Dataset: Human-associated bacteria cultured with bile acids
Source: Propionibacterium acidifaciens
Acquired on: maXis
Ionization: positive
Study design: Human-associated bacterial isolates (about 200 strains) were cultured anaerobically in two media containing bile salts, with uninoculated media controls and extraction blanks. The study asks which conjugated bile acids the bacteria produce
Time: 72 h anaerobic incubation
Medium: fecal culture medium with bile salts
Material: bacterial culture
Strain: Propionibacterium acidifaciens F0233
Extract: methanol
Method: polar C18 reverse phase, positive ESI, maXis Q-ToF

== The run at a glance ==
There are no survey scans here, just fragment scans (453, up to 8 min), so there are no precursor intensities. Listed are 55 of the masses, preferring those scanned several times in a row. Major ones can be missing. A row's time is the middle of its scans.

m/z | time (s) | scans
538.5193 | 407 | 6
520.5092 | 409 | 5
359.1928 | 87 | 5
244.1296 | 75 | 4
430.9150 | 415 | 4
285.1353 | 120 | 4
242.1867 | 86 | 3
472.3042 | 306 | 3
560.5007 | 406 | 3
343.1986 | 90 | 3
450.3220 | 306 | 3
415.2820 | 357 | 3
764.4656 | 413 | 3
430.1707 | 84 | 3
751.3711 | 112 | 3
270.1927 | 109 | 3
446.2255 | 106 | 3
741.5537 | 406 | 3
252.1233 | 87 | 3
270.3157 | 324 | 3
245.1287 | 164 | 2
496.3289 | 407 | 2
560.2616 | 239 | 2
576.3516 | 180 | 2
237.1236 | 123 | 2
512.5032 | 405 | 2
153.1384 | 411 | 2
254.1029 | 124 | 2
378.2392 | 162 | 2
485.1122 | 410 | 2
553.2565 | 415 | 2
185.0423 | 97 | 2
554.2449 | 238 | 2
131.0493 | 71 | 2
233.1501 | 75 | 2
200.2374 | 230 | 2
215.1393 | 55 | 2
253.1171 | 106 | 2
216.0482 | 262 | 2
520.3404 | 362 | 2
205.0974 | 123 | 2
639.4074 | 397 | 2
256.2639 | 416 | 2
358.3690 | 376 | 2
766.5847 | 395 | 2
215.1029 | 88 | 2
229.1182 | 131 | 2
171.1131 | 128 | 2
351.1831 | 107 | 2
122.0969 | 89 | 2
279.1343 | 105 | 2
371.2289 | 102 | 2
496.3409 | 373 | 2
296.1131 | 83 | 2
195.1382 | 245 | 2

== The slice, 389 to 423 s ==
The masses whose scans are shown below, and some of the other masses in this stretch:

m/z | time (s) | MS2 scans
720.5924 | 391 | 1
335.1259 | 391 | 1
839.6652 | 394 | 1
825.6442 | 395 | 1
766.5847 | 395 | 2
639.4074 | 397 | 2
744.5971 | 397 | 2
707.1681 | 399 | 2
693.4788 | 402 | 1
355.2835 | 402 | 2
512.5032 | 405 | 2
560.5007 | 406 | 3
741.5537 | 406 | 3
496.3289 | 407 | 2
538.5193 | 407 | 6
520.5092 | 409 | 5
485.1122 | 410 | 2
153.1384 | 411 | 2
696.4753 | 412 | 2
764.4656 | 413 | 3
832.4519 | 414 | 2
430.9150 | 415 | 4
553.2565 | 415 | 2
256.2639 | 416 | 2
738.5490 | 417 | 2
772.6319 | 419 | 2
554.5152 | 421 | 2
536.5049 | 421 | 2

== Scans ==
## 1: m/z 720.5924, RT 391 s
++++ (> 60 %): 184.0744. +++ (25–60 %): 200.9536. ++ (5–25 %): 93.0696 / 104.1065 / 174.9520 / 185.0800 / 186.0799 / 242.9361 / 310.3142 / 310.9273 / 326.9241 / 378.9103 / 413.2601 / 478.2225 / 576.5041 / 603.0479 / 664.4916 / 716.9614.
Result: ether phosphatidylcholine; PC O-32:0; C40H82NO7P; [M+H]+.
Annotated peaks:
m/z 93.0696 C7H9+
m/z 104.1065 C5H14NO+
m/z 184.0744 C5H15NO4P+

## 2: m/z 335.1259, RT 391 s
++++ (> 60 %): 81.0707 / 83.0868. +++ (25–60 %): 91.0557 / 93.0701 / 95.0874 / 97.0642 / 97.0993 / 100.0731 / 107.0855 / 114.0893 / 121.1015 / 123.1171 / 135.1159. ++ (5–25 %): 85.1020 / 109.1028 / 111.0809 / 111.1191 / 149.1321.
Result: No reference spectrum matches. No formula scored well. By mass alone: 149.1321 C11H17+, 135.1159 C10H15+, 123.1171 C9H15+, 121.1015 C9H13+, 111.0809 C7H11O+, 107.0855 C8H11+, 93.0701 C7H9+, 85.1020 C6H13+, 81.0707 C6H9+.

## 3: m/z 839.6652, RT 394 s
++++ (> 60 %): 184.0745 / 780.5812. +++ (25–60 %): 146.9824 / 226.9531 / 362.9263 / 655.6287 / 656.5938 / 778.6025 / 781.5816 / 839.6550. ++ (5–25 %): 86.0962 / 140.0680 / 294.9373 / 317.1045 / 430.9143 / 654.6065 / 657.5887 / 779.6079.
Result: Best ion formula, uncertain: C46H93N2NaO7P+.
Annotated peaks:
m/z 86.0962 C5H12N+
m/z 140.0680 C5H11NNaO2+
m/z 146.9824 C2H5NaO4P+
m/z 657.5887 C40H78N2NaO3+
m/z 779.6079 C43H85N2NaO6P+ (loss of C3H8O)
m/z 839.6550 C46H93N2NaO7P+ precursor

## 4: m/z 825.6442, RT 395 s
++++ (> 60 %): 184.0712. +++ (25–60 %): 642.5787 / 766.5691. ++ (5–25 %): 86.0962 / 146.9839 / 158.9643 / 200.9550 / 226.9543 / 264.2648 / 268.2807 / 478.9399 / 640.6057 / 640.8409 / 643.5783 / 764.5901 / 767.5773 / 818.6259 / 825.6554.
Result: Best ion formula, uncertain: C45H91N2NaO7P+. A better scan would help confirm this.
Annotated peaks:
m/z 86.0962 C5H12N+
m/z 146.9839 C4H4O4P+
m/z 264.2648 C16H35NNa+
m/z 640.6057 C43H78NO2+
m/z 764.5901 C43H84NNaO6P+ (loss of C2H7NO)
m/z 766.5691 C42H82NNaO7P+ (loss of C3H9N)

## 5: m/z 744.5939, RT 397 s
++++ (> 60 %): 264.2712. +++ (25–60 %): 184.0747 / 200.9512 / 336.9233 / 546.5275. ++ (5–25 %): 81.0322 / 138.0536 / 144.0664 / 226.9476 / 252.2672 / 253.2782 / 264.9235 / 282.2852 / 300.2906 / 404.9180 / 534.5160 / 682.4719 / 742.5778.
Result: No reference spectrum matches. No formula scored well. By mass alone: 144.0664 C6H10NO3+.

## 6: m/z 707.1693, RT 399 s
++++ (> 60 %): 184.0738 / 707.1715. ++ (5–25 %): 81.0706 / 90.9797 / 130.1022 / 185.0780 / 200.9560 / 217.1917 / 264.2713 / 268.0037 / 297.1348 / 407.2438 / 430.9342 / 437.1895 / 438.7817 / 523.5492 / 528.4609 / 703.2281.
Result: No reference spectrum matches. No formula scored well. By mass alone: 81.0706 C6H9+.

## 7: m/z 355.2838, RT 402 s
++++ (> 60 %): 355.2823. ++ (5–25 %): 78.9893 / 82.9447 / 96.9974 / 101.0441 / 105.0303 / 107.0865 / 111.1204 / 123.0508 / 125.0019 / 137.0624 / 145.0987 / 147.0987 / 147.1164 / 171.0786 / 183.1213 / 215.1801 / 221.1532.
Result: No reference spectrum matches. No formula scored well. By mass alone: 147.1164 C11H15+, 107.0865 C8H11+.

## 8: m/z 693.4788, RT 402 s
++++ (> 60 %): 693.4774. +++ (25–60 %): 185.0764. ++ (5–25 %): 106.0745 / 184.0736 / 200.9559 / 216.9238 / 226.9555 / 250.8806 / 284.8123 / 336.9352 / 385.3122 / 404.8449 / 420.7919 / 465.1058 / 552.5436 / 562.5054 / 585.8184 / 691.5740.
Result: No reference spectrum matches. No formula scored well.

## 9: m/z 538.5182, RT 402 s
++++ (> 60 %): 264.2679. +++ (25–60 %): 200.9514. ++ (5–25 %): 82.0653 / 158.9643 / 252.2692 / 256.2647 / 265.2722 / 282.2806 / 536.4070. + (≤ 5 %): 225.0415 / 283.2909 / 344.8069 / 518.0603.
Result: The fragments point to ceramide: Cer 18:1;O2/16:0, C34H67NO3, [M+H]+.
Annotated peaks:
m/z 82.0653 C5H8N+
m/z 252.2692 C17H34N+
m/z 256.2647 C16H34NO+
m/z 264.2679 C18H34N+
m/z 282.2806 C18H36NO+

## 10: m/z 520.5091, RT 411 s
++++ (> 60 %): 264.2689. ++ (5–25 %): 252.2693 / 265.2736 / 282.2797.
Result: Fragments are those of a ceramide. Mass fits Cer 18:1;O2/16:0, C34H67NO3, as [M+H-H2O]+.
Annotated peaks:
m/z 252.2693 C17H34N+
m/z 264.2689 C18H34N+
m/z 282.2797 C18H36NO+

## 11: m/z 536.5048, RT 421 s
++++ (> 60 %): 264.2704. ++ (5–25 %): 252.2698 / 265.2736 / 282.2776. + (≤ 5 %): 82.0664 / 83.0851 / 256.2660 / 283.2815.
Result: ceramide; Cer 18:1;O2/16:1; C34H65NO3; [M+H]+.
Annotated peaks:
m/z 83.0851 C6H11+
m/z 252.2698 C17H34N+
m/z 282.2776 C18H36NO+

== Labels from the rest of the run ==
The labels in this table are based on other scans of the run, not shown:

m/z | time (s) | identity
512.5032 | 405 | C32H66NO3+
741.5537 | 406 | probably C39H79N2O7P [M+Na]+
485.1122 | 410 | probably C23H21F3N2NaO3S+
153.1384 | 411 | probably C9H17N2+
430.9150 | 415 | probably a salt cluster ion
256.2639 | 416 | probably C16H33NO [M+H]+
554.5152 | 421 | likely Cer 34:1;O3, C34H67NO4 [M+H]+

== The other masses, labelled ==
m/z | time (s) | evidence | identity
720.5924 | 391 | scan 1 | PC O-32:0, C40H82NO7P [M+H]+
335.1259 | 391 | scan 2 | unknown
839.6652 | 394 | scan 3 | tentatively C46H93N2NaO7P+
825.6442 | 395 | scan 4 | tentatively C45H91N2NaO7P+
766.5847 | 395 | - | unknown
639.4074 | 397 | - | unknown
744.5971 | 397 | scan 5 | unknown
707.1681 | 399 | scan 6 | unknown
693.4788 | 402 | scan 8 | unknown
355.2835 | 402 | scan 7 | unknown
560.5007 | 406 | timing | probably [M+Na]+ of the molecule that gives 538.5193 (Cer 18:1;O2/16:0)
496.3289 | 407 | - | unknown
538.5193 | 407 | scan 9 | Cer 18:1;O2/16:0, C34H67NO3 [M+H]+
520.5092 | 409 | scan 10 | Cer 18:1;O2/16:0, C34H67NO3 [M+H-H2O]+
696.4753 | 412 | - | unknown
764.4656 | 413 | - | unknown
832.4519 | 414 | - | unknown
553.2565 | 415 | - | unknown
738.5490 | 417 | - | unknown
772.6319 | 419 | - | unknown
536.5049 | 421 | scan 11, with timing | Cer 18:1;O2/16:1, C34H65NO3 [M+H]+, though it may just be [M+H-H2O]+ of the molecule that gives 554.5152 (likely Cer 34:1;O3)

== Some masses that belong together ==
- At 407 s, 2 masses probably come from one molecule, Cer 18:1;O2/16:0 (C34H67NO3): 538.5193 [M+H]+ and 560.5007 [M+Na]+.